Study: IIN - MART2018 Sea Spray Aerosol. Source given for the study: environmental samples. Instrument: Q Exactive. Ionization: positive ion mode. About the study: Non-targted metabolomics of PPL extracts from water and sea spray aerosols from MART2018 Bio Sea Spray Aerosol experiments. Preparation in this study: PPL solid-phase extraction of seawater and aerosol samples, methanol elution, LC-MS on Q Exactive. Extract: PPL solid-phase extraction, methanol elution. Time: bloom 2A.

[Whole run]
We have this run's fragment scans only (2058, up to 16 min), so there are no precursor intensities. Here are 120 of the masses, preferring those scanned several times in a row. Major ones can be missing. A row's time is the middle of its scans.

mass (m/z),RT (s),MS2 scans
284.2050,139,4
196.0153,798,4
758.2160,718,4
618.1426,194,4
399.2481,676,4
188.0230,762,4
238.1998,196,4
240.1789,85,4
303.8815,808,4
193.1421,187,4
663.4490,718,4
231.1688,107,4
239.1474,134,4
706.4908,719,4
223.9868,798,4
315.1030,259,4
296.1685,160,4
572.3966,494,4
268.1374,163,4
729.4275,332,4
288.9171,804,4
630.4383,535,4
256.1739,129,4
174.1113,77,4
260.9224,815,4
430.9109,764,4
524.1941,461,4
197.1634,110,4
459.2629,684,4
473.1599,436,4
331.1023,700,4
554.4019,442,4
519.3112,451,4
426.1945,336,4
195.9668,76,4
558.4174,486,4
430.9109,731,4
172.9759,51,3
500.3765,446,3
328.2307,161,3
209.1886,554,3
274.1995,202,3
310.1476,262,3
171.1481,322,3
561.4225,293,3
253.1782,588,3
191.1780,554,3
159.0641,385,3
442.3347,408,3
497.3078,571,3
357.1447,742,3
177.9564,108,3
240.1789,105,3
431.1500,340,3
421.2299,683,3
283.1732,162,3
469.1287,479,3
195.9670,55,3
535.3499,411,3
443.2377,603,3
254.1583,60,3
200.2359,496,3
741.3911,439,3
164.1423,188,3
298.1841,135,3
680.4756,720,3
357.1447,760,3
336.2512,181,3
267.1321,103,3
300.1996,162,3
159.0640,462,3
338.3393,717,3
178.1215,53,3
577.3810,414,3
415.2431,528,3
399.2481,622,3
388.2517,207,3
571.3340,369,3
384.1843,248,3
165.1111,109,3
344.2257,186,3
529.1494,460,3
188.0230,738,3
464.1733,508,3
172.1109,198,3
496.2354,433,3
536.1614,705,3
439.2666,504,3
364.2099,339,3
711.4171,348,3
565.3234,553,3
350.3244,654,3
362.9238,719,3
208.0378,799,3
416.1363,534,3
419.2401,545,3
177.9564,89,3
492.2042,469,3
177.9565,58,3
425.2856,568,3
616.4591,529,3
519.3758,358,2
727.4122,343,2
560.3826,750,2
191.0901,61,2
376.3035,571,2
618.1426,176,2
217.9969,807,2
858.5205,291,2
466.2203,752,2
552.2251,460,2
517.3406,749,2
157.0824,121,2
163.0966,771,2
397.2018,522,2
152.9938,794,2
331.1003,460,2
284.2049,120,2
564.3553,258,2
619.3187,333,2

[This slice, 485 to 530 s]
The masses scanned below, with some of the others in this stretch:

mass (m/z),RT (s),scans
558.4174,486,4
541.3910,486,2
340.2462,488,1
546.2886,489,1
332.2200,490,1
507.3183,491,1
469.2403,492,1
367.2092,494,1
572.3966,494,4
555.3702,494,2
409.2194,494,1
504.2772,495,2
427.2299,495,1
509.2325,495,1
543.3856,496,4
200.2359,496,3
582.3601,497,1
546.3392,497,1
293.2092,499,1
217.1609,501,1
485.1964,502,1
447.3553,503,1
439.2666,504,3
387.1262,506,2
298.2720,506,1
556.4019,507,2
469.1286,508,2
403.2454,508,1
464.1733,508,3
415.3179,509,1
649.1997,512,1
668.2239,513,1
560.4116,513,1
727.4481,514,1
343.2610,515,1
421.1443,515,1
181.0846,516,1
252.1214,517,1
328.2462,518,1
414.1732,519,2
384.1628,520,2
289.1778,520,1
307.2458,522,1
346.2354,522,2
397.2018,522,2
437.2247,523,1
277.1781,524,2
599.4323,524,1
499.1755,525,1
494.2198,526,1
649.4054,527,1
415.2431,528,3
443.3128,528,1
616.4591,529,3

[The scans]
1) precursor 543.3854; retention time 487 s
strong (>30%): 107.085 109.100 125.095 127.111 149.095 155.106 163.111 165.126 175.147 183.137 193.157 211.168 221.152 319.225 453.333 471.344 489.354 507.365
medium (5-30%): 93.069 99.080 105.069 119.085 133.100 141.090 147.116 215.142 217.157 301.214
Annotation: C30H55O8+; most likely C30H54O8 as [M+H]+. No structure assigned. Likely class: Prenol lipids.
Peaks: m/z 507.365 C30H51O6+ (loss of 2 H2O); m/z 489.354 C30H49O5+ (loss of 3 H2O); m/z 471.344 C30H47O4+; m/z 453.333 C30H45O3+; m/z 221.152 C14H21O2+; m/z 217.157 C15H21O+; m/z 215.142 C15H19O+; m/z 211.168 C13H23O2+; m/z 193.157 C13H21O+; m/z 183.137 C11H19O2+; m/z 175.147 C13H19+; m/z 165.126 C11H17O+; m/z 163.111 C11H15O+; m/z 155.106 C9H15O2+; m/z 149.095 C10H13O+; m/z 147.116 C11H15+; m/z 141.090 C8H13O2+; m/z 133.100 C10H13+; m/z 127.111 C8H15O+; m/z 125.095 C8H13O+; m/z 119.085 C9H11+; m/z 109.100 C8H13+; m/z 107.085 C8H11+; m/z 105.069 C8H9+; m/z 99.080 C6H11O+; m/z 93.069 C7H9+

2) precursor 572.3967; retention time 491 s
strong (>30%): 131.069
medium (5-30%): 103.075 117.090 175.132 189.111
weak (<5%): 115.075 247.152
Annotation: C27H58NO11+; most likely C27H54O11 as [M+NH4]+. No structure assigned. Likely class: Organooxygen compounds.
Ranked candidates for C27H54O11 [M+NH4]+: CC(O)COC(C)COC(C)COC(C)COC(C)COC(C)COC(C)COC(C)COC(C)C(=O)O (in silico) (0.21); CC(O)COC(C)COC(C)COC(C)C(=O)OC(C)COC(C)COC(C)COC(C)COC(C)CO (0.06); CC(O)COC(C)COC(C)COC(C)COC(C)COC(C)COC(C)COC(C)COCCC(=O)O (0.04); something else (0.69)
Peaks: m/z 189.111 C9H17O4+; m/z 175.132 C9H19O3+; m/z 131.069 C6H11O3+; m/z 117.090 C6H13O2+; m/z 103.075 C5H11O2+

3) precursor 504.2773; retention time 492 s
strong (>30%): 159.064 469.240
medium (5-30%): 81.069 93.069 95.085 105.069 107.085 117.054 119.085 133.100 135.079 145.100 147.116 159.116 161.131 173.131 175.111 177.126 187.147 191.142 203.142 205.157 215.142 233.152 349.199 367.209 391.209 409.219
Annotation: C24H42NO10+; most likely C24H38O10 as [M+NH4]+. No structure assigned.
Peaks: m/z 469.240 C24H37O9+ (loss of H2O + NH3); m/z 409.219 C22H33O7+; m/z 391.209 C22H31O6+; m/z 367.209 C20H31O6+; m/z 233.152 C15H21O2+; m/z 215.142 C15H19O+; m/z 205.157 C14H21O+; m/z 203.142 C14H19O+; m/z 191.142 C13H19O+; m/z 187.147 C14H19+; m/z 177.126 C12H17O+; m/z 175.111 C12H15O+; m/z 173.131 C13H17+; m/z 161.131 C12H17+; m/z 159.116 C12H15+; m/z 159.064 C7H11O4+; m/z 147.116 C11H15+; m/z 145.100 C11H13+; m/z 135.079 C9H11O+; m/z 133.100 C10H13+; m/z 119.085 C9H11+; m/z 117.054 C5H9O3+; m/z 107.085 C8H11+; m/z 105.069 C8H9+; m/z 95.085 C7H11+; m/z 93.069 C7H9+; m/z 81.069 C6H9+

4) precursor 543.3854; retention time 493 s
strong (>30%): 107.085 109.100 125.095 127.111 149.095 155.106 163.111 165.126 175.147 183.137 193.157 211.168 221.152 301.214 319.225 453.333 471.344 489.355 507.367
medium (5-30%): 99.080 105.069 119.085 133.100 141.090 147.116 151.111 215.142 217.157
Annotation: C30H55O8+; most likely C30H54O8 as [M+H]+. No structure assigned. Likely class: Prenol lipids.
Peaks: m/z 489.355 C30H49O5+ (loss of 3 H2O); m/z 471.344 C30H47O4+; m/z 453.333 C30H45O3+; m/z 221.152 C14H21O2+; m/z 217.157 C15H21O+; m/z 215.142 C15H19O+; m/z 211.168 C13H23O2+; m/z 193.157 C13H21O+; m/z 183.137 C11H19O2+; m/z 175.147 C13H19+; m/z 165.126 C11H17O+; m/z 163.111 C11H15O+; m/z 155.106 C9H15O2+; m/z 151.111 C10H15O+; m/z 149.095 C10H13O+; m/z 147.116 C11H15+; m/z 141.090 C8H13O2+; m/z 133.100 C10H13+; m/z 127.111 C8H15O+; m/z 125.095 C8H13O+; m/z 119.085 C9H11+; m/z 109.100 C8H13+; m/z 107.085 C8H11+; m/z 105.069 C8H9+; m/z 99.080 C6H11O+

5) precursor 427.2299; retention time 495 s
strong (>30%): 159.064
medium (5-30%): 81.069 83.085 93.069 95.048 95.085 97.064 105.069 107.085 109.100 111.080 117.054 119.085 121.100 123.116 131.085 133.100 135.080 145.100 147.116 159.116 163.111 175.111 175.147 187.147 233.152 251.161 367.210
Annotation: C22H35O8+; most likely C22H34O8 as [M+H]+. No structure assigned.
Peaks: m/z 367.210 C20H31O6+ (loss of C2H4O2); m/z 233.152 C15H21O2+; m/z 187.147 C14H19+; m/z 175.147 C13H19+; m/z 175.111 C12H15O+; m/z 163.111 C11H15O+; m/z 159.116 C12H15+; m/z 159.064 C7H11O4+; m/z 147.116 C11H15+; m/z 145.100 C11H13+; m/z 135.080 C9H11O+; m/z 133.100 C10H13+; m/z 131.085 C10H11+; m/z 123.116 C9H15+; m/z 121.100 C9H13+; m/z 119.085 C9H11+; m/z 117.054 C5H9O3+; m/z 111.080 C7H11O+; m/z 109.100 C8H13+; m/z 107.085 C8H11+; m/z 105.069 C8H9+; m/z 97.064 C6H9O+; m/z 95.085 C7H11+; m/z 95.048 C6H7O+; m/z 93.069 C7H9+; m/z 83.085 C6H11+; m/z 81.069 C6H9+

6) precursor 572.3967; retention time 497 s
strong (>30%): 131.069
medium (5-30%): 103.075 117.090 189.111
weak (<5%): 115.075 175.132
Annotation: C27H58NO11+; most likely C27H54O11 as [M+NH4]+. No structure assigned. Likely class: Organooxygen compounds.
Ranked candidates for C27H54O11 [M+NH4]+: CC(O)COC(C)COC(C)COC(C)COC(C)COC(C)COC(C)COC(C)COC(C)C(=O)O (in silico) (0.21); CC(O)COC(C)COC(C)COC(C)C(=O)OC(C)COC(C)COC(C)COC(C)COC(C)CO (0.06); CC(O)COC(C)COC(C)COC(C)COC(C)COC(C)COC(C)COC(C)COCCC(=O)O (0.04); something else (0.69)
Peaks: m/z 189.111 C9H17O4+; m/z 175.132 C9H19O3+; m/z 131.069 C6H11O3+; m/z 117.090 C6H13O2+; m/z 103.075 C5H11O2+

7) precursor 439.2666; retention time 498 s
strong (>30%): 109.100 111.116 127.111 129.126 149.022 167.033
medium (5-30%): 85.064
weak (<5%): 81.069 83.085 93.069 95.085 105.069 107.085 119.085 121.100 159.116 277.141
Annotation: C24H39O7+; most likely C24H38O7 as [M+H]+. No structure assigned.
Peaks: m/z 167.033 C8H7O4+; m/z 149.022 C8H5O3+; m/z 129.126 C8H17O+; m/z 127.111 C8H15O+; m/z 111.116 C8H15+; m/z 109.100 C8H13+; m/z 95.085 C7H11+; m/z 85.064 C5H9O+; m/z 83.085 C6H11+; m/z 81.069 C6H9+

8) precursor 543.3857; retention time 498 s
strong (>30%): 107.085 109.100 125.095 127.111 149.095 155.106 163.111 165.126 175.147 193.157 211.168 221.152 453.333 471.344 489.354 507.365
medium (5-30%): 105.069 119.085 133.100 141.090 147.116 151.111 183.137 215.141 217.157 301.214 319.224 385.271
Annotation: C30H55O8+; most likely C30H54O8 as [M+H]+. No structure assigned. Likely class: Prenol lipids.
Peaks: m/z 507.365 C30H51O6+ (loss of 2 H2O); m/z 489.354 C30H49O5+ (loss of 3 H2O); m/z 471.344 C30H47O4+; m/z 453.333 C30H45O3+; m/z 221.152 C14H21O2+; m/z 217.157 C15H21O+; m/z 215.141 C15H19O+; m/z 211.168 C13H23O2+; m/z 193.157 C13H21O+; m/z 183.137 C11H19O2+; m/z 175.147 C13H19+; m/z 165.126 C11H17O+; m/z 163.111 C11H15O+; m/z 155.106 C9H15O2+; m/z 151.111 C10H15O+; m/z 149.095 C10H13O+; m/z 147.116 C11H15+; m/z 141.090 C8H13O2+; m/z 133.100 C10H13+; m/z 127.111 C8H15O+; m/z 125.095 C8H13O+; m/z 119.085 C9H11+; m/z 109.100 C8H13+; m/z 107.085 C8H11+; m/z 105.069 C8H9+

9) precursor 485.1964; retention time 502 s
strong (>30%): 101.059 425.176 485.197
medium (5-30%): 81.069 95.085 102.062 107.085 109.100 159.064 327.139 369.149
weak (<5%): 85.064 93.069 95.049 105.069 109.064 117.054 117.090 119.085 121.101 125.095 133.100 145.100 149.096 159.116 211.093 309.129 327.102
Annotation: C21H34NaO11+; most likely C21H34O11 as [M+Na]+. No structure assigned. Another ion of the same compound would help confirm this.
Peaks: m/z 485.197 C21H34NaO11+ precursor; m/z 425.176 C19H30NaO9+ (loss of C2H4O2); m/z 369.149 C16H26NaO8+; m/z 327.139 C14H24NaO7+; m/z 327.102 C13H20NaO8+; m/z 159.064 C7H11O4+; m/z 125.095 C8H13O+; m/z 109.100 C8H13+; m/z 107.085 C8H11+; m/z 101.059 C5H9O2+; m/z 95.085 C7H11+; m/z 81.069 C6H9+

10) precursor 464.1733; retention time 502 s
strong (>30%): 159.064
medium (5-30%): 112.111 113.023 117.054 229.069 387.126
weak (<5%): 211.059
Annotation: Ion formula C19H30NO12+; adduct and structure open.
Peaks: m/z 387.126 C17H23O10+ (loss of C2H7NO2); m/z 229.069 C10H13O6+; m/z 159.064 C7H11O4+; m/z 117.054 C5H9O3+; m/z 113.023 C5H5O3+

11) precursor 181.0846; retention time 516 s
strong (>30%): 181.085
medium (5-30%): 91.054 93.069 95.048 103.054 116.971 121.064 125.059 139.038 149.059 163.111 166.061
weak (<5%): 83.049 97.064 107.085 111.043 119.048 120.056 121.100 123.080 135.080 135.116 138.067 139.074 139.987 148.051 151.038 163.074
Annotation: Ion formula C10H13O3+; adduct and structure open.
Peaks: m/z 181.085 C10H13O3+ precursor; m/z 166.061 C9H10O3+•; m/z 163.074 C10H11O2+ (loss of H2O); m/z 151.038 C8H7O3+ (loss of C2H6); m/z 149.059 C9H9O2+ (loss of CH4O); m/z 139.074 C8H11O2+ (loss of C2H2O); m/z 139.038 C7H7O3+ (loss of C3H6); m/z 135.080 C9H11O+ (loss of CH2O2); m/z 125.059 C7H9O2+ (loss of C3H4O); m/z 123.080 C8H11O+ (loss of C2H2O2); m/z 121.064 C8H9O+ (loss of C2H4O2); m/z 119.048 C8H7O+ (loss of C2H6O2); m/z 111.043 C6H7O2+ (loss of C4H6O); m/z 107.085 C8H11+ (loss of C2H2O3); m/z 103.054 C8H7+ (loss of C2H6O3); m/z 97.064 C6H9O+ (loss of C4H4O2); m/z 95.048 C6H7O+ (loss of C4H6O2); m/z 93.069 C7H9+ (loss of C3H4O3); m/z 91.054 C7H7+ (loss of C3H6O3); m/z 83.049 C5H7O+ (loss of C5H6O2)

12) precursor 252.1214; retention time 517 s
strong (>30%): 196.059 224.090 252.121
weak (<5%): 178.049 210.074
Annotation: Ion formula C13H18NO4+; adduct and structure open. Likely class: Pyridines and derivatives.
Peaks: m/z 252.121 C13H18NO4+ precursor; m/z 224.090 C11H14NO4+ (loss of C2H4); m/z 196.059 C9H10NO4+ (loss of C4H8); m/z 178.049 C9H8NO3+ (loss of C4H10O)

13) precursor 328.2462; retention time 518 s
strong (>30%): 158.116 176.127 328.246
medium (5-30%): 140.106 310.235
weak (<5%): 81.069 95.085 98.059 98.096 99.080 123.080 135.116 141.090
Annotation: C18H33NO4, [M+H]+: CC(C)CC1NC(=O)CCCCCCCC(C)OC(=O)CC1O or an isomer (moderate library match).
Peaks: m/z 328.246 C18H34NO4+ precursor; m/z 310.235 C18H32NO3+ (loss of H2O); m/z 176.127 C8H18NO3+; m/z 158.116 C8H16NO2+; m/z 140.106 C8H14NO+; m/z 135.116 C10H15+; m/z 123.080 C8H11O+

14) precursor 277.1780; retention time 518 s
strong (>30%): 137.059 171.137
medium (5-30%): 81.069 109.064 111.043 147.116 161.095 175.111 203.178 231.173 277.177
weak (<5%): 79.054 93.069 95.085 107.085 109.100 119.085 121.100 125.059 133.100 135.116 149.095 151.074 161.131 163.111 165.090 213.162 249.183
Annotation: Ion formula C17H25O3+; adduct and structure open.
Peaks: m/z 277.177 C17H25O3+ precursor; m/z 249.183 C16H25O2+ (loss of CO); m/z 231.173 C16H23O+ (loss of CH2O2); m/z 203.178 C15H23+ (loss of C2H2O3); m/z 175.111 C12H15O+; m/z 171.137 C10H19O2+; m/z 161.095 C11H13O+; m/z 147.116 C11H15+; m/z 137.059 C8H9O2+; m/z 135.116 C10H15+; m/z 121.100 C9H13+; m/z 111.043 C6H7O2+; m/z 109.064 C7H9O+; m/z 95.085 C7H11+; m/z 81.069 C6H9+

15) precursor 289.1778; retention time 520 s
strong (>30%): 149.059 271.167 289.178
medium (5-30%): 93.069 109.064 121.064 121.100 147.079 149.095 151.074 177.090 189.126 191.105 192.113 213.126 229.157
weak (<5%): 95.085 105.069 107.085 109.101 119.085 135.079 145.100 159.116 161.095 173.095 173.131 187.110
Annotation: Ion formula C18H25O3+; adduct and structure open.
Peaks: m/z 289.178 C18H25O3+ precursor; m/z 271.167 C18H23O2+ (loss of H2O); m/z 229.157 C16H21O+ (loss of C2H4O2); m/z 213.126 C15H17O+ (loss of C3H8O2); m/z 192.113 C12H16O2+•; m/z 191.105 C12H15O2+ (loss of C6H10O); m/z 189.126 C13H17O+; m/z 187.110 C13H15O+; m/z 177.090 C11H13O2+; m/z 173.131 C13H17+; m/z 173.095 C12H13O+; m/z 159.116 C12H15+; m/z 151.074 C9H11O2+; m/z 149.095 C10H13O+; m/z 149.059 C9H9O2+; m/z 147.079 C10H11O+; m/z 145.100 C11H13+; m/z 135.079 C9H11O+; m/z 121.100 C9H13+; m/z 121.064 C8H9O+; m/z 119.085 C9H11+; m/z 109.064 C7H9O+; m/z 107.085 C8H11+; m/z 95.085 C7H11+; m/z 93.069 C7H9+

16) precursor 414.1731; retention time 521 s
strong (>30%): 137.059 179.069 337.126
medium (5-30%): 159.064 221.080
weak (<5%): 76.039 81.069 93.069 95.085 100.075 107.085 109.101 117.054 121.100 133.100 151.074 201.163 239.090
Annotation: C19H28NO9+; most likely C19H24O9 as [M+NH4]+. No structure assigned. Likely class: Glycerolipids.
Peaks: m/z 337.126 C17H21O7+ (loss of C2H7NO2); m/z 221.080 C12H13O4+; m/z 179.069 C10H11O3+; m/z 159.064 C7H11O4+; m/z 137.059 C8H9O2+; m/z 117.054 C5H9O3+

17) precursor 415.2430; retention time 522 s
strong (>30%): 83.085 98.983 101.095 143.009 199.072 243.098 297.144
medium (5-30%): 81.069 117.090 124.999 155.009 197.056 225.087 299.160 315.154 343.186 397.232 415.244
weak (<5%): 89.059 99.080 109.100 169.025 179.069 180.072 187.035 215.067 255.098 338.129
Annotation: C18H39O8P, [M+H]+: CCCCOCCOP(=O)(OCCOCCCC)OCCOCCC(C)O or an isomer (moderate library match).
Peaks: m/z 415.244 C18H40O8P+ precursor; m/z 397.232 C18H38O7P+ (loss of H2O); m/z 343.186 C14H32O7P+ (loss of C4H8O); m/z 315.154 C12H28O7P+; m/z 299.160 C12H28O6P+; m/z 297.144 C12H26O6P+; m/z 255.098 C9H20O6P+; m/z 243.098 C8H20O6P+; m/z 225.087 C8H18O5P+; m/z 215.067 C6H16O6P+; m/z 199.072 C6H16O5P+; m/z 197.056 C6H14O5P+; m/z 187.035 C4H12O6P+; m/z 169.025 C4H10O5P+; m/z 155.009 C3H8O5P+; m/z 143.009 C2H8O5P+; m/z 124.999 C2H6O4P+; m/z 117.090 C6H13O2+; m/z 101.095 C6H13O+; m/z 99.080 C6H11O+; m/z 98.983 H4O4P+; m/z 89.059 C4H9O2+; m/z 83.085 C6H11+; m/z 81.069 C6H9+

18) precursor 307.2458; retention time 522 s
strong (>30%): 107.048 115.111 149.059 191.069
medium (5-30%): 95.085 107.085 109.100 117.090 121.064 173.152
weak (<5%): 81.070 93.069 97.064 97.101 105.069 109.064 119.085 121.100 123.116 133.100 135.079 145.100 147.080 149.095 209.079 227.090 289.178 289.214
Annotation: C16H35O5+; most likely C16H34O5 as [M+H]+. No structure assigned.
Ranked candidates for C16H34O5 [M+H]+: CCCCOCC(C)OCC(C)OCC(C)OCC(C)O (0.10); 2-[2-[2-(2-butoxypropoxy)propoxy]propoxy]propan-1-ol, CCCCOC(C)COC(C)COC(C)COC(C)CO (0.04); something else (0.86)
Peaks: m/z 173.152 C10H21O2+; m/z 121.100 C9H13+; m/z 121.064 C8H9O+; m/z 117.090 C6H13O2+; m/z 115.111 C7H15O+; m/z 109.100 C8H13+; m/z 107.085 C8H11+; m/z 107.048 C7H7O+; m/z 97.064 C6H9O+; m/z 95.085 C7H11+; m/z 81.070 C6H9+

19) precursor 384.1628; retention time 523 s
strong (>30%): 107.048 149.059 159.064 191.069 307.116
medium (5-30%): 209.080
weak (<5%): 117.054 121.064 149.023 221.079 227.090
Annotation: C18H26NO8+; most likely C18H22O8 as [M+NH4]+. No structure assigned.
Peaks: m/z 307.116 C16H19O6+ (loss of C2H7NO2); m/z 227.090 C11H15O5+; m/z 209.080 C11H13O4+; m/z 191.069 C11H11O3+; m/z 159.064 C7H11O4+; m/z 149.059 C9H9O2+; m/z 149.023 C8H5O3+; m/z 121.064 C8H9O+; m/z 107.048 C7H7O+

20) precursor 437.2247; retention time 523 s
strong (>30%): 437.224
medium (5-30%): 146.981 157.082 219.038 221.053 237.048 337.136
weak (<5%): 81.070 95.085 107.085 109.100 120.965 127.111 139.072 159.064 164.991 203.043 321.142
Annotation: Comes out with scan 17, and together they fit one molecule, C18H39O8P, as [M+H]+ there and [M+Na]+ here. That would make the ion C18H39NaO8P+.
Ranked candidates for C18H39O8P [M+Na]+: bis(2-butoxyethyl) 2-(4-hydroxybutoxy)ethyl phosphate, CCCCOCCOP(=O)(OCCOCCCC)OCCOCCCCO (0.36); bis(2-butoxyethyl) 2-(3-hydroxybutoxy)ethyl phosphate, CCCCOCCOP(=O)(OCCOCCCC)OCCOCCC(C)O (0.25); bis(2-butoxyethyl) 2-(2-hydroxybutoxy)ethyl phosphate, CCCCOCCOP(=O)(OCCOCCCC)OCCOCC(O)CC (in silico) (0.04); something else (0.35)
Peaks: m/z 437.224 C18H39NaO8P+ precursor; m/z 337.136 C12H27NaO7P+; m/z 321.142 C12H27NaO6P+; m/z 237.048 C6H15NaO6P+; m/z 221.053 C6H15NaO5P+; m/z 219.038 C6H13NaO5P+; m/z 203.043 C6H13NaO4P+; m/z 164.991 C2H7NaO5P+; m/z 157.082 C6H14NaO3+; m/z 146.981 C2H5NaO4P+; m/z 139.072 C6H12NaO2+; m/z 127.111 C8H15O+; m/z 109.100 C8H13+

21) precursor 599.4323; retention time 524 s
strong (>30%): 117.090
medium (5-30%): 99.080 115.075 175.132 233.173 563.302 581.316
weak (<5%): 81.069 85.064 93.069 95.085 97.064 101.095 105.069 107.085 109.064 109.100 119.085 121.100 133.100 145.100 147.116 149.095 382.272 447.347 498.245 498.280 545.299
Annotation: [M+H]+ of C30H62O11: PPG (10), CC(O)COC(C)COC(C)COC(C)COC(C)COC(C)COC(C)COC(C)COC(C)COC(C)CO, or an isomer much like it. Likely class: Organooxygen compounds.
Ranked candidates for C30H62O11 [M+H]+: PPG (10), CC(O)COC(C)COC(C)COC(C)COC(C)COC(C)COC(C)COC(C)COC(C)COC(C)CO (0.49); CC(O)COC(C)COC(C)COC(C)COC(C)COCC(C)OCC(C)OCC(C)OCC(C)OCC(C)O (0.09); something else (0.42)
Peaks: m/z 233.173 C12H25O4+; m/z 175.132 C9H19O3+; m/z 117.090 C6H13O2+; m/z 115.075 C6H11O2+; m/z 99.080 C6H11O+; m/z 85.064 C5H9O+

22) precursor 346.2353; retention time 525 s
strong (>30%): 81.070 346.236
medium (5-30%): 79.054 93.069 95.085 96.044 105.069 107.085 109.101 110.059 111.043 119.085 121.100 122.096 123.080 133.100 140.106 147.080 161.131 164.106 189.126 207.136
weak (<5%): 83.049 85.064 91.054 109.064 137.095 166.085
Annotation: Ion formula C21H32NO3+; adduct and structure open.
Peaks: m/z 346.236 C21H32NO3+ precursor; m/z 207.136 C13H19O2+; m/z 189.126 C13H17O+; m/z 166.085 C9H12NO2+; m/z 164.106 C10H14NO+; m/z 161.131 C12H17+; m/z 147.080 C10H11O+; m/z 140.106 C8H14NO+; m/z 137.095 C9H13O+; m/z 133.100 C10H13+; m/z 123.080 C8H11O+; m/z 122.096 C8H12N+; m/z 121.100 C9H13+; m/z 119.085 C9H11+; m/z 111.043 C6H7O2+; m/z 110.059 C6H8NO+; m/z 109.101 C8H13+; m/z 109.064 C7H9O+; m/z 107.085 C8H11+; m/z 105.069 C8H9+; m/z 96.044 C5H6NO+; m/z 95.085 C7H11+; m/z 93.069 C7H9+; m/z 91.054 C7H7+; m/z 85.064 C5H9O+; m/z 83.049 C5H7O+; m/z 81.070 C6H9+; m/z 79.054 C6H7+

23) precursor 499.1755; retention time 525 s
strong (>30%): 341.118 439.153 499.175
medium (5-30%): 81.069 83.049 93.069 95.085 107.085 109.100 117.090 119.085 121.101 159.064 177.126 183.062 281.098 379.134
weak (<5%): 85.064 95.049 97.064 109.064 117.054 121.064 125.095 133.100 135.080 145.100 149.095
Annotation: Ion formula probably C21H32NaO12+.
Peaks: m/z 499.175 C21H32NaO12+ precursor; m/z 439.153 C19H28NaO10+ (loss of C2H4O2); m/z 379.134 C17H24NaO8+; m/z 341.118 C14H22NaO8+; m/z 281.098 C12H18NaO6+; m/z 183.062 C7H12NaO4+; m/z 177.126 C12H17O+; m/z 159.064 C7H11O4+; m/z 149.095 C10H13O+; m/z 145.100 C11H13+; m/z 135.080 C9H11O+; m/z 133.100 C10H13+; m/z 125.095 C8H13O+; m/z 121.101 C9H13+; m/z 121.064 C8H9O+; m/z 119.085 C9H11+; m/z 117.090 C6H13O2+; m/z 117.054 C5H9O3+; m/z 109.100 C8H13+; m/z 109.064 C7H9O+; m/z 107.085 C8H11+; m/z 97.064 C6H9O+; m/z 95.085 C7H11+; m/z 95.049 C6H7O+; m/z 93.069 C7H9+; m/z 85.064 C5H9O+; m/z 83.049 C5H7O+; m/z 81.069 C6H9+

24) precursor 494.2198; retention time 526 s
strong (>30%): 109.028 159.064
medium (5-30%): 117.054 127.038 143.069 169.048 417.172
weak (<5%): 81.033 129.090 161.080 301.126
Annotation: C21H36NO12+; most likely C21H32O12 as [M+NH4]+. No structure assigned.
Peaks: m/z 417.172 C19H29O10+ (loss of C2H7NO2); m/z 301.126 C14H21O7+; m/z 169.048 C8H9O4+; m/z 159.064 C7H11O4+; m/z 143.069 C7H11O3+; m/z 127.038 C6H7O3+; m/z 117.054 C5H9O3+; m/z 109.028 C6H5O2+

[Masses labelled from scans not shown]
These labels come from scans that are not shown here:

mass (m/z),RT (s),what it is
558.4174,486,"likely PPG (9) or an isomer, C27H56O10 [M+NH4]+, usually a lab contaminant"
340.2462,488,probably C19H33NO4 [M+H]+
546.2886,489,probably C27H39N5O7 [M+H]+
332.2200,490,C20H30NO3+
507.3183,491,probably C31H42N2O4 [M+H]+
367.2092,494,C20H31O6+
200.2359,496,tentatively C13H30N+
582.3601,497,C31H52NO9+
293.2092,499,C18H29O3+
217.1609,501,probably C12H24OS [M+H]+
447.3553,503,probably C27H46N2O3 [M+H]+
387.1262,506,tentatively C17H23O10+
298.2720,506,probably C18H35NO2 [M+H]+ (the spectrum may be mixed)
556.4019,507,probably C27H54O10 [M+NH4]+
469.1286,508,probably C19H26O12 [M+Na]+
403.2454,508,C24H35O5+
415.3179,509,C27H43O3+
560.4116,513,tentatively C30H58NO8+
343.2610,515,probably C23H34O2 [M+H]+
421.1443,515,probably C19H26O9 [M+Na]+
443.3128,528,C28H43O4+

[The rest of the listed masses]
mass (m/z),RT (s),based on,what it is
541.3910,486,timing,"probably [M+H]+ of the molecule that gives 558.4174 (likely PPG (9) or an isomer), usually a lab contaminant"
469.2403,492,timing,probably [M+H-H2O]+ of the molecule that gives 504.2772 (C24H38O10)
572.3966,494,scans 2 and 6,probably C27H54O11 [M+NH4]+
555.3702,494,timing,probably [M+H]+ of the molecule that gives 572.3966 (C27H54O11)
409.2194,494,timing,probably [M+H-H2O]+ of the molecule that gives 427.2299 (C22H34O8)
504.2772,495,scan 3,probably C24H38O10 [M+NH4]+
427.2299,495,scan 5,probably C22H34O8 [M+H]+
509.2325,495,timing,probably [M+Na]+ of the molecule that gives 504.2772 (C24H38O10)
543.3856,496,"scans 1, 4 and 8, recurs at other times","probably C30H54O8 [M+H]+ (perhaps background, or a peak's tail)"
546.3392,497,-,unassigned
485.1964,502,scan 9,probably C21H34O11 [M+Na]+
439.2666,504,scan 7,probably C24H38O7 [M+H]+
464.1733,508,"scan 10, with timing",probably [M+NH4]+ of the molecule that gives 469.1286 (C19H26O12)
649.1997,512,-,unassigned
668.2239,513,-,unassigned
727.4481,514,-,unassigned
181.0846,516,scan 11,C10H13O3+
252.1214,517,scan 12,C13H18NO4+
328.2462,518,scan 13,"tentatively CC(C)CC1NC(=O)CCCCCCCC(C)OC(=O)CC1O or an isomer, C18H33NO4 [M+H]+"
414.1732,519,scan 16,probably C19H24O9 [M+NH4]+
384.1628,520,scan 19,probably C18H22O8 [M+NH4]+
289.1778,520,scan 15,C18H25O3+
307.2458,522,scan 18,probably C16H34O5 [M+H]+
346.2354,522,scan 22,C21H32NO3+
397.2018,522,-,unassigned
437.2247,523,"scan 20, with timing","probably [M+Na]+ of the molecule that gives 415.2431 (tentatively CCCCOCCOP(=O)(OCCOCCCC)OCCOCCC(C)O or an isomer), usually a lab contaminant"
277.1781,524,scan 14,C17H25O3+
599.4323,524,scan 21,"PPG (10) or an isomer, C30H62O11 [M+H]+, usually a lab contaminant"
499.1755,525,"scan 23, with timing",probably [M+Na]+ of the molecule that gives 494.2198 (C21H32O12)
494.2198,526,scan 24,probably C21H32O12 [M+NH4]+
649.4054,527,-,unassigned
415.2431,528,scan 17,"tentatively CCCCOCCOP(=O)(OCCOCCCC)OCCOCCC(C)O or an isomer, C18H39O8P [M+H]+, usually a lab contaminant"
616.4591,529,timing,"probably [M+NH4]+ of the molecule that gives 599.4323 (PPG (10) or an isomer), usually a lab contaminant"

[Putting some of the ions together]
- At 486 s, 2 masses probably come from one molecule, likely PPG (9) or an isomer (C27H56O10), usually a lab contaminant: 558.4174 [M+NH4]+ and 541.3910 [M+H]+.
- At 494 s, 2 masses probably come from one molecule, C27H54O11: 572.3966 [M+NH4]+ and 555.3702 [M+H]+.
- At 495 s, 3 masses probably come from one molecule, C24H38O10: 504.2772 [M+NH4]+, 509.2325 [M+Na]+ and 469.2403 [M+H-H2O]+.
- At 495 s, 2 masses probably come from one molecule, C22H34O8: 427.2299 [M+H]+ and 409.2194 [M+H-H2O]+.
- At 508 s, 2 masses probably come from one molecule, C19H26O12: 469.1286 [M+Na]+ and 464.1733 [M+NH4]+.
- At 524 s, 2 masses probably come from one molecule, PPG (10) or an isomer (C30H62O11), usually a lab contaminant: 599.4323 [M+H]+ and 616.4591 [M+NH4]+.
- At 526 s, 2 masses probably come from one molecule, C21H32O12: 494.2198 [M+NH4]+ and 499.1755 [M+Na]+.
- At 528 s, 2 masses probably come from one molecule, tentatively CCCCOCCOP(=O)(OCCOCCCC)OCCOCCC(C)O or an isomer (C18H39O8P), usually a lab contaminant: 415.2431 [M+H]+ and 437.2247 [M+Na]+.